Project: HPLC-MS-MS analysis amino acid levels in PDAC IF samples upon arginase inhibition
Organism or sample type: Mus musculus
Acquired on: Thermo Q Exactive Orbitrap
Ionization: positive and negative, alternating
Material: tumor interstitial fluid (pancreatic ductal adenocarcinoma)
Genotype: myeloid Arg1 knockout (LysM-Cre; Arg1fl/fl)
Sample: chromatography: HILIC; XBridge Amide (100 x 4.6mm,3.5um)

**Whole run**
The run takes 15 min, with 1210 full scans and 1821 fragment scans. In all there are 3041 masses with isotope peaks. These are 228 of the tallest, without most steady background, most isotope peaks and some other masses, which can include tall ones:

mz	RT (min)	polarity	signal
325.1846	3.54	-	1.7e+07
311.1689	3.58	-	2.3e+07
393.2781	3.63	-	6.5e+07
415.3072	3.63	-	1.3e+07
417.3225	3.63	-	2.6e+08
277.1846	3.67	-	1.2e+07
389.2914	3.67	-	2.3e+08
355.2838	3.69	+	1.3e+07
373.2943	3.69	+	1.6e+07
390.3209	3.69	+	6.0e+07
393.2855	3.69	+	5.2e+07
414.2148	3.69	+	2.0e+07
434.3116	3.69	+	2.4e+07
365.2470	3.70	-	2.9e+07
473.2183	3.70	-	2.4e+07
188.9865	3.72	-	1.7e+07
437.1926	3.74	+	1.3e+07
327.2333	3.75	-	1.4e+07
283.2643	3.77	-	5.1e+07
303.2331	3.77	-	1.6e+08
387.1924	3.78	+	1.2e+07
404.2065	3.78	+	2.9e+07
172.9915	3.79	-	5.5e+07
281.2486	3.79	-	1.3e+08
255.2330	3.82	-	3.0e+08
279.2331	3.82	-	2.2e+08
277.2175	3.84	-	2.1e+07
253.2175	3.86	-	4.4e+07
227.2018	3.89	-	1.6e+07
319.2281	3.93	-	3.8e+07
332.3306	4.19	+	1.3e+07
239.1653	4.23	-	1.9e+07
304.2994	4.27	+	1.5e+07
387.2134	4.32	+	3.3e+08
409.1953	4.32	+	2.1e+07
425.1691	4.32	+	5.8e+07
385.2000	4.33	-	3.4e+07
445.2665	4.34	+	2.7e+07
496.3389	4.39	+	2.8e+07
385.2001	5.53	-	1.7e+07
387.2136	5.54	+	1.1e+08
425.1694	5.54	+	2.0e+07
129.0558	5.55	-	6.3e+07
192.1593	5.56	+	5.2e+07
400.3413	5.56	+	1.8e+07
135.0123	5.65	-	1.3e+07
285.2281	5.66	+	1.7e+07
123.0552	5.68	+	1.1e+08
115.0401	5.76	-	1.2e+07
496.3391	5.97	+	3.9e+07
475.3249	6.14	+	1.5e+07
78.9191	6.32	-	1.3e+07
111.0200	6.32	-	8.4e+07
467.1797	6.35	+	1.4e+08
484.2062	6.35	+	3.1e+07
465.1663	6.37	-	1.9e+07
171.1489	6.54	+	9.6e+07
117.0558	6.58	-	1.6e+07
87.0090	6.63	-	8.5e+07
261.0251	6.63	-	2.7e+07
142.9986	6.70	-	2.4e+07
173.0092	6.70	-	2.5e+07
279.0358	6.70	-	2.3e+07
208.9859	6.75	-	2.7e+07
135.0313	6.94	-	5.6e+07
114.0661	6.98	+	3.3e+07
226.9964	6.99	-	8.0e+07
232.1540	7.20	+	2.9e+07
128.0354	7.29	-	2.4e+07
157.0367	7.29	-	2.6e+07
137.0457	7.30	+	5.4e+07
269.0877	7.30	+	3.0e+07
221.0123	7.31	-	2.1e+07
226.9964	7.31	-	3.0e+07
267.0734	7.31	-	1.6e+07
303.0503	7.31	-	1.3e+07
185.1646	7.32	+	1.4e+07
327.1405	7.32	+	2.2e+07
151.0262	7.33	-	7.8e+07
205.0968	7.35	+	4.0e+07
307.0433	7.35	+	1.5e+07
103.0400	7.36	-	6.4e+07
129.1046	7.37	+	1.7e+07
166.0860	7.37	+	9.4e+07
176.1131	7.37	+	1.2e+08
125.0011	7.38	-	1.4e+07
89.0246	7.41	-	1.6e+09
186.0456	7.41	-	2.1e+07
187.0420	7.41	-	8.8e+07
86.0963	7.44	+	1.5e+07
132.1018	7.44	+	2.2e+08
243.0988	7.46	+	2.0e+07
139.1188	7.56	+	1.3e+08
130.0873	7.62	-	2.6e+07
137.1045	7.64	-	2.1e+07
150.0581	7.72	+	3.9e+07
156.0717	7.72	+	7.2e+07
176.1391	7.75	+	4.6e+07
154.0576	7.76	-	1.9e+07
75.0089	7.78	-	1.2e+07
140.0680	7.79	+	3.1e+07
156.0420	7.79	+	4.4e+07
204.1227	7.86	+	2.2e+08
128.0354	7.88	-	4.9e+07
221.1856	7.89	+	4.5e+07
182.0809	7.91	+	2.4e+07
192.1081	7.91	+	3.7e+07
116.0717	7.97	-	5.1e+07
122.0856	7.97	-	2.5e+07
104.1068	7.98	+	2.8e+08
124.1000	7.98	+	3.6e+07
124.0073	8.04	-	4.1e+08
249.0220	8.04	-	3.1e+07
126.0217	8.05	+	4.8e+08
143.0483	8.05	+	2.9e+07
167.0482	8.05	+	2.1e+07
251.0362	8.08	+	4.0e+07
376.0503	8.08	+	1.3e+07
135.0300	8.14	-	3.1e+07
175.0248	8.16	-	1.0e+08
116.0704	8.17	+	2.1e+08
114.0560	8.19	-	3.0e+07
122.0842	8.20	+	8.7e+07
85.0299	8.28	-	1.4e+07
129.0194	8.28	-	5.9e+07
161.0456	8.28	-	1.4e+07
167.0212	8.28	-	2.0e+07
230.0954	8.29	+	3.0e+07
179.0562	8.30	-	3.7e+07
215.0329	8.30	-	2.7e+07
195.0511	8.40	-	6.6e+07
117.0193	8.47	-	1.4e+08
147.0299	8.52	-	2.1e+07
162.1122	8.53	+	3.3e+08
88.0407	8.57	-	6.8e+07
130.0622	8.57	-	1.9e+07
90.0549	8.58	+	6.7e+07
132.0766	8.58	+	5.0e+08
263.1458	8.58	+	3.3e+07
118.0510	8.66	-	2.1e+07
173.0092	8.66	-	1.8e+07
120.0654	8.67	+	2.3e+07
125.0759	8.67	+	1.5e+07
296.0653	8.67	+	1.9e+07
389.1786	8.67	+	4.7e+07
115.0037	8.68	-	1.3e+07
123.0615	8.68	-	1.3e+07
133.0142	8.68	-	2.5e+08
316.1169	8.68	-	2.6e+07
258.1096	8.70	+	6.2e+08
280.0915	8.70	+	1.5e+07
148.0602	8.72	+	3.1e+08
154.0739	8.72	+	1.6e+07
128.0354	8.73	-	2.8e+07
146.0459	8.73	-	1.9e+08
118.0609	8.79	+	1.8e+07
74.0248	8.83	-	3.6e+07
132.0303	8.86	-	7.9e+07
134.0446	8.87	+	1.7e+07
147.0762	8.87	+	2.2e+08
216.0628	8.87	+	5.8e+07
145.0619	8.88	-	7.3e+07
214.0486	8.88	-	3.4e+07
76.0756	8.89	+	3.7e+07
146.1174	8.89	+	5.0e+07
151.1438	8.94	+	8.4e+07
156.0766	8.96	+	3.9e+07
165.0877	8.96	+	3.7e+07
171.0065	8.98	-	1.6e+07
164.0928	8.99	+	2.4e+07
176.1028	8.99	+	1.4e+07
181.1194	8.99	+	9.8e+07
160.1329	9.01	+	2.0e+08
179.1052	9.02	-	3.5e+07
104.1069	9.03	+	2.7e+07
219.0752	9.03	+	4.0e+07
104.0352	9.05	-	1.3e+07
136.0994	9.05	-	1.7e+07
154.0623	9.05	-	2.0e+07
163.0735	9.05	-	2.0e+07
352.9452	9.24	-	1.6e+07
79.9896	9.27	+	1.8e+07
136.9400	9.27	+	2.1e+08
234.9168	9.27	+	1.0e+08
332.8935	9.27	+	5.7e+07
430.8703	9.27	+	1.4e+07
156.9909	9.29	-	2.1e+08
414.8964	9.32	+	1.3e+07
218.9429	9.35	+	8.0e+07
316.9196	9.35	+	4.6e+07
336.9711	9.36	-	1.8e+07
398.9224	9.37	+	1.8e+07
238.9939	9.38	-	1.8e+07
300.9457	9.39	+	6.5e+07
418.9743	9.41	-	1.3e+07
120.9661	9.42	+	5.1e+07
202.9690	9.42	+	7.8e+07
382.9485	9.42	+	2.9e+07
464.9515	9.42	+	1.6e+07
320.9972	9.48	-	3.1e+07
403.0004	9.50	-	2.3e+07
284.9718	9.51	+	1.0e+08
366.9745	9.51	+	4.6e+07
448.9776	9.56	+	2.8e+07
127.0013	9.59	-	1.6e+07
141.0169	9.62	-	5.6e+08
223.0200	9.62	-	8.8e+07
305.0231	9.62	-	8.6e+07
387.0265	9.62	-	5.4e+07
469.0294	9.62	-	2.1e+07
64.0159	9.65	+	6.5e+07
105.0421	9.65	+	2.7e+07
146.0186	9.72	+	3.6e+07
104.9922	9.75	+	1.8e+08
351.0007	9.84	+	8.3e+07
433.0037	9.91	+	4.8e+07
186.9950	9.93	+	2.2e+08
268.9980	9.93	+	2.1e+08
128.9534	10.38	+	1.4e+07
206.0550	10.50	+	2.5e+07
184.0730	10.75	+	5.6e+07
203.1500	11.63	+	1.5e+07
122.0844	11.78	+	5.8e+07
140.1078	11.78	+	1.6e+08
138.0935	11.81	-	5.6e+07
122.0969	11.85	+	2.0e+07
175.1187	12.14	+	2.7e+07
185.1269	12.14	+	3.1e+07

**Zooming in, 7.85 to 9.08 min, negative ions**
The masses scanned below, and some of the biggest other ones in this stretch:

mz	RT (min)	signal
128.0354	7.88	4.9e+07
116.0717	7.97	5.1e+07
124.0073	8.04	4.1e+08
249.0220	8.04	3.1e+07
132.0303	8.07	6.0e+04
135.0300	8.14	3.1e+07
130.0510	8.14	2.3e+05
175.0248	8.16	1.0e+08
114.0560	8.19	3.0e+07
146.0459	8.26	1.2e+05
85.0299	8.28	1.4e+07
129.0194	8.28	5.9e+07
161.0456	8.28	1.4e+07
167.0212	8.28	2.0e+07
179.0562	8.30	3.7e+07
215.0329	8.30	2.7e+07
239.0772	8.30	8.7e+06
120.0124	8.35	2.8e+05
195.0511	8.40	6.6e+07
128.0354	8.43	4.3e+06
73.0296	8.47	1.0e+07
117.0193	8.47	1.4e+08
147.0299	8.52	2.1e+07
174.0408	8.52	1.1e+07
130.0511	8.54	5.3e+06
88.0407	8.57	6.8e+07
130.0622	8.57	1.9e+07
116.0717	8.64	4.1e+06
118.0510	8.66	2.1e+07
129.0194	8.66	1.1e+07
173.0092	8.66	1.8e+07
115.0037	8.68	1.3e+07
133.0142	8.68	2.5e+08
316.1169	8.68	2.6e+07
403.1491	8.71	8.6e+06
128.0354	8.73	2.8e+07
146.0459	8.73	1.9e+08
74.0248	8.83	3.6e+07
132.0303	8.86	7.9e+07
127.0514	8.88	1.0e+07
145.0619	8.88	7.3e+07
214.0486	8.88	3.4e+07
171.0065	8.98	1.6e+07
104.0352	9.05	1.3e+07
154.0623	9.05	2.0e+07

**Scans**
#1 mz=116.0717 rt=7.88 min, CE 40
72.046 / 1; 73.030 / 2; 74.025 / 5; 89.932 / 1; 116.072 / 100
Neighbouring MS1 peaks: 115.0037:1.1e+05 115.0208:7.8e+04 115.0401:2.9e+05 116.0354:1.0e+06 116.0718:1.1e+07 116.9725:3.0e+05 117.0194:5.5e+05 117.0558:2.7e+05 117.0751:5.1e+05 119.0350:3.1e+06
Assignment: The ion is C5H10NO2-.
Assigned peaks:
116.072: C5H10NO2- (precursor)
74.025: C2H4NO2- loss of C3H6
73.030: C3H5O2- loss of C2H5N
72.046: C3H6NO- loss of C2H4O

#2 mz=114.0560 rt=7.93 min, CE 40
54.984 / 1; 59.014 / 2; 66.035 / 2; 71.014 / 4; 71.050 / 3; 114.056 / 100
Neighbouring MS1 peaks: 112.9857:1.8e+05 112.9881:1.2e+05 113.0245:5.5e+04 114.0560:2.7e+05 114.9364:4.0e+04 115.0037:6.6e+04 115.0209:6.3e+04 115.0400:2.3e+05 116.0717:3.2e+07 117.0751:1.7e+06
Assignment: C5H8NO2-; most likely C5H9NO2 as [M-H]-. No structure assigned.
Assigned peaks:
114.056: C5H8NO2- (precursor)
71.050: C4H7O- loss of HNCO
71.014: C3H3O2- loss of C2H5N
66.035: C4H4N- loss of CH4O2
59.014: C2H3O2- loss of C3H5N

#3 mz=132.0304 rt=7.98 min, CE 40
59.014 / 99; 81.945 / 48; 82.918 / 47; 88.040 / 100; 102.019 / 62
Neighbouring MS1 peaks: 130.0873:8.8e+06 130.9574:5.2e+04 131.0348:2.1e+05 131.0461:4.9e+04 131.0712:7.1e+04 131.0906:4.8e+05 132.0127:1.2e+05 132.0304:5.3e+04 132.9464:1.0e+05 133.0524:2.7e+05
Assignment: C4H6NO4-; most likely C4H7NO4 as [M-H]-. No structure assigned. The spectrum may be mixed.
Assigned peaks:
102.019: C3H4NO3- loss of CH2O
88.040: C3H6NO2- loss of CO2
59.014: C2H3O2- loss of C2H3NO2
Structure candidates for C4H7NO4 [M-H]-, most likely first:
Iminodiacetic acid, O=C(O)CNCC(=O)O: 0.41
Aspartic acid, NC(CC(=O)O)C(=O)O: 0.13
something else: 0.46

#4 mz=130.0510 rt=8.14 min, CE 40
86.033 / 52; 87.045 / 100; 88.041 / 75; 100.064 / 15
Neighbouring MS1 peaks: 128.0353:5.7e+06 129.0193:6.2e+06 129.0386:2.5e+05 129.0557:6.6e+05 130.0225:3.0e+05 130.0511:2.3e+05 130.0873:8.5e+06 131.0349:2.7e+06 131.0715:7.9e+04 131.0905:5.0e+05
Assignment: The ion is C5H8NO3-.
Assigned peaks:
88.041: C3H6NO2- loss of C2H2O
87.045: C4H7O2- loss of HNCO

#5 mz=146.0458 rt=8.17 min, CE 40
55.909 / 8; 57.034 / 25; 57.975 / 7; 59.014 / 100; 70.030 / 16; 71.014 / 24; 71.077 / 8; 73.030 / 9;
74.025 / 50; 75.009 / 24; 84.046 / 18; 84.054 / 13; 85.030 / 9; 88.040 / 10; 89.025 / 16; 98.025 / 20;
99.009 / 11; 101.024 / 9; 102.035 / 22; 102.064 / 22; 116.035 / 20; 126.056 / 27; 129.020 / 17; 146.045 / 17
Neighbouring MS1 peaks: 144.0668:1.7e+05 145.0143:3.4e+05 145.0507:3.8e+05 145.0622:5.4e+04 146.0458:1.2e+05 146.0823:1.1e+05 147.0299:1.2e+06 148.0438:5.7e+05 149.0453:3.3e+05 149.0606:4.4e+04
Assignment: The ion is C5H8NO4-.
Assigned peaks:
146.045: C5H8NO4- (precursor)
129.020: C5H5O4- loss of NH3
116.035: C4H6NO3- loss of CH2O
101.024: C4H5O3- loss of CH3NO
99.009: C4H3O3- loss of CH5NO
98.025: C4H4NO2- loss of CH4O2
89.025: C3H5O3- loss of C2H3NO
88.040: C3H6NO2- loss of C2H2O2
85.030: C4H5O2- loss of CH3NO2
84.046: C4H6NO- loss of CH2O3
75.009: C2H3O3- loss of C3H5NO
74.025: C2H4NO2- loss of C3H4O2
73.030: C3H5O2- loss of C2H3NO2
71.014: C3H3O2- loss of C2H5NO2
70.030: C3H4NO- loss of C2H4O3
59.014: C2H3O2- loss of C3H5NO2
57.034: C3H5O- loss of C2H3NO3

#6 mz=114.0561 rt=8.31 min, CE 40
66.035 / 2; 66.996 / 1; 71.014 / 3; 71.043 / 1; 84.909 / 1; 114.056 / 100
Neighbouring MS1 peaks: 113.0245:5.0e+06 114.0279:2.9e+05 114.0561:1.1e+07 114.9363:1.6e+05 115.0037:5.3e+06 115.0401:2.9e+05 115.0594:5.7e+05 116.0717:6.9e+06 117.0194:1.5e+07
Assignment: C5H8NO2-; most likely C5H9NO2 as [M-H]-. No structure assigned.
Assigned peaks:
114.056: C5H8NO2- (precursor)
71.014: C3H3O2- loss of C2H5N
66.035: C4H4N- loss of CH4O2

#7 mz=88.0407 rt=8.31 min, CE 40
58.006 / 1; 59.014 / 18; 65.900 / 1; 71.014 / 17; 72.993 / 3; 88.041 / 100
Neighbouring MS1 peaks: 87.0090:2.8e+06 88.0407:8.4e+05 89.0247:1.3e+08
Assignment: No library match. Formula: undetermined. Neutral losses: NH3 to 71.014. Fragments with one fitting formula: 71.014 C3H3O2-, 59.014 C2H3O2-.

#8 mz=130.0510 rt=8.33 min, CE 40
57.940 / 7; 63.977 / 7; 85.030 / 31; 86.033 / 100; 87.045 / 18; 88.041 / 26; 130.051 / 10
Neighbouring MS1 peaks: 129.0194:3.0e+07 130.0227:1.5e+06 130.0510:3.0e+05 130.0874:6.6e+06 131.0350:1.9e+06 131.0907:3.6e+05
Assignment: The ion is C5H8NO3-. The spectrum may be mixed.

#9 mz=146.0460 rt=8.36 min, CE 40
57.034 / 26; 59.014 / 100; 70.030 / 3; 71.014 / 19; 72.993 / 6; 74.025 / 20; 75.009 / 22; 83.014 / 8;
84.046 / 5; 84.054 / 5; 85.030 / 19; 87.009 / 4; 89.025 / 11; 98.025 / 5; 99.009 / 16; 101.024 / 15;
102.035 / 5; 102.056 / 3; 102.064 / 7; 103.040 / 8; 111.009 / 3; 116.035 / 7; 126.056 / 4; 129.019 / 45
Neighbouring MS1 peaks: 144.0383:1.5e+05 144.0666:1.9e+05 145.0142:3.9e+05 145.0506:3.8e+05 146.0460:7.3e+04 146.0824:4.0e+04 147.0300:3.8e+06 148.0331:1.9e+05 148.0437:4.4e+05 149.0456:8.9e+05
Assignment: The ion is C5H8NO4-.
Assigned peaks:
129.019: C5H5O4- loss of NH3
116.035: C4H6NO3- loss of CH2O
103.040: C4H7O3- loss of HNCO
101.024: C4H5O3- loss of CH3NO
99.009: C4H3O3- loss of CH5NO
98.025: C4H4NO2- loss of CH4O2
89.025: C3H5O3- loss of C2H3NO
87.009: C3H3O3- loss of C2H5NO
85.030: C4H5O2- loss of CH3NO2
84.046: C4H6NO- loss of CH2O3
83.014: C4H3O2- loss of CH5NO2
75.009: C2H3O3- loss of C3H5NO
74.025: C2H4NO2- loss of C3H4O2
72.993: C2HO3- loss of C3H7NO
71.014: C3H3O2- loss of C2H5NO2
59.014: C2H3O2- loss of C3H5NO2
57.034: C3H5O- loss of C2H3NO3

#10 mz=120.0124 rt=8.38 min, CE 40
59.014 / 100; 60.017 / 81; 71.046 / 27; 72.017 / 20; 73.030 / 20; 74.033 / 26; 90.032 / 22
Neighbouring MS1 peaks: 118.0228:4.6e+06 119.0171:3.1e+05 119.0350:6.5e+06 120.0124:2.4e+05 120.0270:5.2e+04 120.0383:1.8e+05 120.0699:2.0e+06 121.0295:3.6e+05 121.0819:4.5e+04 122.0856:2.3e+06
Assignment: Tentatively Cysteine, NC(CS)C(=O)O (C3H7NO2S, [M-H]-). The spectrum may be mixed.

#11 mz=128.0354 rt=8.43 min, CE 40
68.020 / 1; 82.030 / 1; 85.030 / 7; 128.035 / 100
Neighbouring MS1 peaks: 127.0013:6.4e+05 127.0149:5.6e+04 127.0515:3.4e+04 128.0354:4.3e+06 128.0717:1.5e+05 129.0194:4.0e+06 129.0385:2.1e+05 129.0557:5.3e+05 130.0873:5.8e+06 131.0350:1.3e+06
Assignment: The ion is C5H6NO3-.
Assigned peaks:
128.035: C5H6NO3- (precursor)
85.030: C4H5O2- loss of HNCO
82.030: C4H4NO- loss of CH2O2

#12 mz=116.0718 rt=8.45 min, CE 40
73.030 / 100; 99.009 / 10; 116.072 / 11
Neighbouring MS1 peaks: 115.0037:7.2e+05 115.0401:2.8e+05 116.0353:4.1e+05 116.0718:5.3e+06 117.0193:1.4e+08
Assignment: The ion is C5H10NO2-. Class: Carboxylic acids and derivatives.
Assigned peaks:
116.072: C5H10NO2- (precursor)
73.030: C3H5O2- loss of C2H5N

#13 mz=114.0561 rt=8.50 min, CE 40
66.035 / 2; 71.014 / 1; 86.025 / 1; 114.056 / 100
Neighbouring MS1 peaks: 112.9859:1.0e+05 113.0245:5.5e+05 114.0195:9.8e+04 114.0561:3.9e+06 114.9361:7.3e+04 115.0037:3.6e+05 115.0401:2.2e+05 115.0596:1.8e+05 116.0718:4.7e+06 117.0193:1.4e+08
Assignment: Likely Proline, O=C(O)C1CCCN1 (C5H9NO2, [M-H]-). Class: Carboxylic acids and derivatives.
Assigned peaks:
114.056: C5H8NO2- (precursor)
86.025: C3H4NO2- loss of C2H4
71.014: C3H3O2- loss of C2H5N
66.035: C4H4N- loss of CH4O2
Structure candidates for C5H9NO2 [M-H]-, most likely first:
Proline, O=C(O)C1CCCN1: 0.75
4-methylazetidine-2-carboxylic acid, CC1CC(C(=O)O)N1: 0.04
1-methylazetidine-2-carboxylic acid, CN1CCC1C(=O)O: 0.04
something else: 0.17

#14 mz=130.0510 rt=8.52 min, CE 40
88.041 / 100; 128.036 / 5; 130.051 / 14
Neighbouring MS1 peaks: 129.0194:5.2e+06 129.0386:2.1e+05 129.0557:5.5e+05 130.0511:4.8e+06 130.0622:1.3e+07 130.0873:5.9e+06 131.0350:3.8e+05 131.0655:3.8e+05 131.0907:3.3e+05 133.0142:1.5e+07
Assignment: The ion is C5H8NO3-. Class: Carboxylic acids and derivatives.
Assigned peaks:
130.051: C5H8NO3- (precursor)
88.041: C3H6NO2- loss of C2H2O

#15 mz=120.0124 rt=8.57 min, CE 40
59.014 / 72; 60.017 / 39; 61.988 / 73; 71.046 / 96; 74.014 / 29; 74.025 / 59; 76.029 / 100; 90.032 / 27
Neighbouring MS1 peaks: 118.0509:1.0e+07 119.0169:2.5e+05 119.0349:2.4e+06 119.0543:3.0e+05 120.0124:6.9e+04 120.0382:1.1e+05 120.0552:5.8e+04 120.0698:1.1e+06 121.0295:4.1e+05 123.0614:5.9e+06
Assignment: The ion is C3H6NO2S-. The spectrum may be mixed.

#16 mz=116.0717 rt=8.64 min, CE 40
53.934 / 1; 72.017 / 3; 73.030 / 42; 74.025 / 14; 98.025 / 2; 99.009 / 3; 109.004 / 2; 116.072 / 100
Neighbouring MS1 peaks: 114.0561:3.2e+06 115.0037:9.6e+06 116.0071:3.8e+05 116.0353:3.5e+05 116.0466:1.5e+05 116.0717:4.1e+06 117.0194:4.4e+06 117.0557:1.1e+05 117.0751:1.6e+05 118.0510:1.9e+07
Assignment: The ion is C5H10NO2-. Class: Carboxylic acids and derivatives.
Assigned peaks:
116.072: C5H10NO2- (precursor)
74.025: C2H4NO2- loss of C3H6
73.030: C3H5O2- loss of C2H5N

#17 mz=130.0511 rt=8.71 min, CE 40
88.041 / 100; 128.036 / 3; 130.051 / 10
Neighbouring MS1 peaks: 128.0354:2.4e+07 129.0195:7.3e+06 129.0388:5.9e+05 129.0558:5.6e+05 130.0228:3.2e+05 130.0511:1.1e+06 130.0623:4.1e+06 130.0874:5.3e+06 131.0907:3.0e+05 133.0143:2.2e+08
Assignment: The ion is C5H8NO3-. Class: Carboxylic acids and derivatives.
Assigned peaks:
130.051: C5H8NO3- (precursor)
88.041: C3H6NO2- loss of C2H2O

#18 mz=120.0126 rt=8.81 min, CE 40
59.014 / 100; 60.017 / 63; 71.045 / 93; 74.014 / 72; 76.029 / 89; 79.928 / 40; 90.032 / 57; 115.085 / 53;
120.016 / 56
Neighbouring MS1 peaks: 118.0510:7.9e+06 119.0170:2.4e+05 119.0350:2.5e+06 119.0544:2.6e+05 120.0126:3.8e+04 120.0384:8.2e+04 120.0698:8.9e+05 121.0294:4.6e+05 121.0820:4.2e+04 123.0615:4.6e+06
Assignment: Ion formula probably C3H6NO2S-. This scan alone may not settle the call. The spectrum may be mixed.

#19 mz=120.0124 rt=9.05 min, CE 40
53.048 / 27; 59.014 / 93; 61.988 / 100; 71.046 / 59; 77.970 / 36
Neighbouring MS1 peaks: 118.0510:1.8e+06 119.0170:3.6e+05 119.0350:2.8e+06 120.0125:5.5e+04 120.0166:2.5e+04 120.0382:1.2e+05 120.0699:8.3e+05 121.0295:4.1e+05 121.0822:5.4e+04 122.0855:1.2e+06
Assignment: The ion is C3H6NO2S-. The spectrum may be mixed.

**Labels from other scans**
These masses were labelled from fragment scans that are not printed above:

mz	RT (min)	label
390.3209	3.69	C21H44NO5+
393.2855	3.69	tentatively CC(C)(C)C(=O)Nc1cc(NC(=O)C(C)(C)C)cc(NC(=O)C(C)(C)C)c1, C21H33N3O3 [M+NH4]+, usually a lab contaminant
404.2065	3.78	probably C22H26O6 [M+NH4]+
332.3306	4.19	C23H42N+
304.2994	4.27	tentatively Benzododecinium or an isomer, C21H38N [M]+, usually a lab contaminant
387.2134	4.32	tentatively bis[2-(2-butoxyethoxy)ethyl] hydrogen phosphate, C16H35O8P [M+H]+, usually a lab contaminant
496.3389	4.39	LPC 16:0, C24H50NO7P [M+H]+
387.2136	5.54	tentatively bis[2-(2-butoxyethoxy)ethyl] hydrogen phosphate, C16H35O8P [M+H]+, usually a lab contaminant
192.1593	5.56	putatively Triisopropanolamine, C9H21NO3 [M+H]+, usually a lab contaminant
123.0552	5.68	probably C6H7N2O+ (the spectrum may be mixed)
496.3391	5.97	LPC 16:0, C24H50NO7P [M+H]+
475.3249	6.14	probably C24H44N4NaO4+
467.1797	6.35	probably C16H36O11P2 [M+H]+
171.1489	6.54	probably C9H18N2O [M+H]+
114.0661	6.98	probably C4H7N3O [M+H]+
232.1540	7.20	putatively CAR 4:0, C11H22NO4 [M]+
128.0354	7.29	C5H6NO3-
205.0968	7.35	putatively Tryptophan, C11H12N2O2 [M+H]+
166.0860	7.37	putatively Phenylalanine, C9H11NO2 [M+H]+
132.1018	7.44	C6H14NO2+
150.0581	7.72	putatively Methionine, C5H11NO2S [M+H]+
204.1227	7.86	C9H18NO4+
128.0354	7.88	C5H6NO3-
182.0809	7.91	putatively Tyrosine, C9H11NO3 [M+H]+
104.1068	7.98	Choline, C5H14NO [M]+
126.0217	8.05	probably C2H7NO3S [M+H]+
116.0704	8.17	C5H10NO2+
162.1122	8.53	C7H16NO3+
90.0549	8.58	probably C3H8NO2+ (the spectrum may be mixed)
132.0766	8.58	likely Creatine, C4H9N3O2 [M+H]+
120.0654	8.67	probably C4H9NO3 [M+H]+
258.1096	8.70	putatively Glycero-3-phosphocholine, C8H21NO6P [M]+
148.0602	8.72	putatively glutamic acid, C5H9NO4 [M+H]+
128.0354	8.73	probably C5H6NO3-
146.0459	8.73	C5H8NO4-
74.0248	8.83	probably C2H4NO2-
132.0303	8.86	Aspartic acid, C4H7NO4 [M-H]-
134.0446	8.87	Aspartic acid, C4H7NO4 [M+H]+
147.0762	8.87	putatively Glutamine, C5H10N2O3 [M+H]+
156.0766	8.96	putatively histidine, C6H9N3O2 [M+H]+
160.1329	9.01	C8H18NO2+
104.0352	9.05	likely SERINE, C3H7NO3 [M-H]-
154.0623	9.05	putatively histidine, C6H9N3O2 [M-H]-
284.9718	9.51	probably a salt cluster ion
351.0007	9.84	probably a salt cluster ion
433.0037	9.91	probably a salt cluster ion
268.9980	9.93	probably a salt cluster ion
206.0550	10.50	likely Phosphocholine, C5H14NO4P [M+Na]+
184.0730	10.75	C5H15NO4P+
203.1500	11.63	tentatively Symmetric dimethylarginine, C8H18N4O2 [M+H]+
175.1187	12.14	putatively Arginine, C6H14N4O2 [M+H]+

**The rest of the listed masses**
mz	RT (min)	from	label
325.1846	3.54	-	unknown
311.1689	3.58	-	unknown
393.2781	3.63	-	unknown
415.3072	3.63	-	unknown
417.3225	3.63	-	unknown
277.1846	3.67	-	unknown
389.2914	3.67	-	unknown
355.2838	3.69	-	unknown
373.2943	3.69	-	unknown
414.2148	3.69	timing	probably [M+K]+ of the molecule that gives 393.2855 (C21H33N3O3), usually a lab contaminant
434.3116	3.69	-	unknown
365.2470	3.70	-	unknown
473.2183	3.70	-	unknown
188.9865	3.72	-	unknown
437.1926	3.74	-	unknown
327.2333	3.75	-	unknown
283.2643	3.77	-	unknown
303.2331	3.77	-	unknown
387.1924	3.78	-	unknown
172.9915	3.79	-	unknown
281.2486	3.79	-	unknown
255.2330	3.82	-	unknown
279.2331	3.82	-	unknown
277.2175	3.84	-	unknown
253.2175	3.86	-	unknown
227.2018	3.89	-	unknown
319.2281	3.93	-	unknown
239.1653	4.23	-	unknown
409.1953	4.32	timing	probably [M+Na]+ of the molecule that gives 387.2134 (C16H35O8P), usually a lab contaminant
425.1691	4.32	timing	probably [M+K]+ of the molecule that gives 387.2134 (C16H35O8P), usually a lab contaminant
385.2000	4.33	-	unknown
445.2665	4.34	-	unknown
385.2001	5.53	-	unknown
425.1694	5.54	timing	probably [M+K]+ of the molecule that gives 387.2136 (C16H35O8P), usually a lab contaminant
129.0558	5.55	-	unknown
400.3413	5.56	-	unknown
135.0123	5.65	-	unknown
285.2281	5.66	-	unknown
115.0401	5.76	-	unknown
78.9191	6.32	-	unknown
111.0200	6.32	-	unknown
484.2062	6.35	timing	probably [M+NH4]+ of the molecule that gives 467.1797 (C16H36O11P2)
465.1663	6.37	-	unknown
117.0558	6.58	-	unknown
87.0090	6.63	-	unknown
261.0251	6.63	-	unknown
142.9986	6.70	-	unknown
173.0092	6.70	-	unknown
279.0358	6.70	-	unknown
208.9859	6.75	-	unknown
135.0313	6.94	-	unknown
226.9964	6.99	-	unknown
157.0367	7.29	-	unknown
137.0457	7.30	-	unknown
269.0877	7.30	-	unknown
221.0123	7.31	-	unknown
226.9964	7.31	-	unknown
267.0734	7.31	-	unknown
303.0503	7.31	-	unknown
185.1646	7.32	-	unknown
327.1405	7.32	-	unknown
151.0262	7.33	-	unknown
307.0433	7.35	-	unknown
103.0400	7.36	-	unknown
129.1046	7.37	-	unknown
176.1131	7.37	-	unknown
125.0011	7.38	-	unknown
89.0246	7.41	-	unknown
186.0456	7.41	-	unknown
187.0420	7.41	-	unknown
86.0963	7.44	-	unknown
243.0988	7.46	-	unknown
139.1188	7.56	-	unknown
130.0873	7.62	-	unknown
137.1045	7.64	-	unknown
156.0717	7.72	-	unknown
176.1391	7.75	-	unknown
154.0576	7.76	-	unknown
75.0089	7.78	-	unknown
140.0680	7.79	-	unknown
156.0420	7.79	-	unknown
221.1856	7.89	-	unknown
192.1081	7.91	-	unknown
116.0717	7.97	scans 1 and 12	C5H10NO2-
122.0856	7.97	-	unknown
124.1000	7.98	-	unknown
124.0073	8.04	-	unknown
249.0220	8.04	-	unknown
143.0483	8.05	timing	probably [M+NH4]+ of the molecule that gives 126.0217 (C2H7NO3S)
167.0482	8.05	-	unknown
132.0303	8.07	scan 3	probably C4H7NO4 [M-H]- (the spectrum may be mixed)
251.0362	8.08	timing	probably [2M+H]+ of the molecule that gives 126.0217 (C2H7NO3S)
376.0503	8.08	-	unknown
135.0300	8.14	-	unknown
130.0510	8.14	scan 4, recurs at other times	C5H8NO3- (perhaps background, or a peak's tail)
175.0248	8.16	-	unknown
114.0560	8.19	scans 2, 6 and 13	likely Proline, C5H9NO2 [M-H]-
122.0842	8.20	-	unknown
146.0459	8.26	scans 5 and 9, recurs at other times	C5H8NO4- (perhaps background, or a peak's tail)
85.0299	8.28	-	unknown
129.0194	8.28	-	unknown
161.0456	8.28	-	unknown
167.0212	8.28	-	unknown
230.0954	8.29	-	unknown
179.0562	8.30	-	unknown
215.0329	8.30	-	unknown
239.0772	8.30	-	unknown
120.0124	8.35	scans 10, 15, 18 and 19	tentatively Cysteine, C3H7NO2S [M-H]- (the spectrum may be mixed)
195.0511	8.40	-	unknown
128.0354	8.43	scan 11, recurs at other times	C5H6NO3- (perhaps background, or a peak's tail)
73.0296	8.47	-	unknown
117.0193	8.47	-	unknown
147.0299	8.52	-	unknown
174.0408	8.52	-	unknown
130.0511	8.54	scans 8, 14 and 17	probably C5H8NO3- (the spectrum may be mixed)
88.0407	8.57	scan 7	unknown
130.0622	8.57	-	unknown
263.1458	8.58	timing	probably [2M+H]+ of the molecule that gives 132.0766 (likely Creatine)
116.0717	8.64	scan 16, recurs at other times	C5H10NO2- (perhaps background, or a peak's tail)
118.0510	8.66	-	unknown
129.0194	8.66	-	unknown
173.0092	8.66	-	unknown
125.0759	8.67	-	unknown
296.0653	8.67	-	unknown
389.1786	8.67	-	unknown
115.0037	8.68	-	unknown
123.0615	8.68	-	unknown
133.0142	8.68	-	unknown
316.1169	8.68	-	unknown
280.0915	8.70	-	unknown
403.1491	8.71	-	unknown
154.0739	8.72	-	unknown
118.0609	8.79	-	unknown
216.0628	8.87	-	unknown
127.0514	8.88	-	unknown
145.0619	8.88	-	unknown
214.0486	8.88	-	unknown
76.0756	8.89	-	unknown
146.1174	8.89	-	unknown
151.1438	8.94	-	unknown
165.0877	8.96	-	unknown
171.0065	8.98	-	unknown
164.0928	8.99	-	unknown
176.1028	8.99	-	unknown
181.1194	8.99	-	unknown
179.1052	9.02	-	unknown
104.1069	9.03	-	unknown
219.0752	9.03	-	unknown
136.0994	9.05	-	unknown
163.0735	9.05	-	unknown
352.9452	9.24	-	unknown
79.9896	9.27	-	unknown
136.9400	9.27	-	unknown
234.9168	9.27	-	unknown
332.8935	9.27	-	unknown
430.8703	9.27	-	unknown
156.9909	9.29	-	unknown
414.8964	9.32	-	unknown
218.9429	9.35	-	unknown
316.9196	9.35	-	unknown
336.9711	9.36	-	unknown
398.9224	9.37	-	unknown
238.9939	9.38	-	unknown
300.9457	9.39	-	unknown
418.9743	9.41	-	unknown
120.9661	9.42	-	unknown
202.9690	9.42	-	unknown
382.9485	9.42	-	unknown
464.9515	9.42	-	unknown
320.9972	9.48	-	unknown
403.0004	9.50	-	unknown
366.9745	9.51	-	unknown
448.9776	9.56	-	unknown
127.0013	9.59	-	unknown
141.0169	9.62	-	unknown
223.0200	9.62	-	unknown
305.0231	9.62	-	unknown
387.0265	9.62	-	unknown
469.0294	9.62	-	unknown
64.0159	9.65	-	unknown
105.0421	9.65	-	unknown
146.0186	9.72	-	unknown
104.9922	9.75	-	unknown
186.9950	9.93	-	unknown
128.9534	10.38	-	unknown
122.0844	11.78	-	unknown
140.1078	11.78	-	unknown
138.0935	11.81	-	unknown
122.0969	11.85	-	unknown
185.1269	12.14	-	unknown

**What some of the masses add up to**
- At 3.69 min, 2 masses probably come from one molecule, tentatively CC(C)(C)C(=O)Nc1cc(NC(=O)C(C)(C)C)cc(NC(=O)C(C)(C)C)c1 (C21H33N3O3), usually a lab contaminant: 393.2855 [M+NH4]+ and 414.2148 [M+K]+.
- At 4.32 min, 3 masses probably come from one molecule, tentatively bis[2-(2-butoxyethoxy)ethyl] hydrogen phosphate (C16H35O8P), usually a lab contaminant: 387.2134 [M+H]+, 409.1953 [M+Na]+ and 425.1691 [M+K]+.
- At 5.54 min, 2 masses probably come from one molecule, tentatively bis[2-(2-butoxyethoxy)ethyl] hydrogen phosphate (C16H35O8P), usually a lab contaminant: 387.2136 [M+H]+ and 425.1694 [M+K]+.
- At 6.35 min, 2 masses probably come from one molecule, C16H36O11P2: 467.1797 [M+H]+ and 484.2062 [M+NH4]+.
- At 8.05 min, 3 masses probably come from one molecule, C2H7NO3S: 126.0217 [M+H]+, 143.0483 [M+NH4]+ and 251.0362 [2M+H]+.
- At 8.58 min, 2 masses probably come from one molecule, likely Creatine (C4H9N3O2): 132.0766 [M+H]+ and 263.1458 [2M+H]+.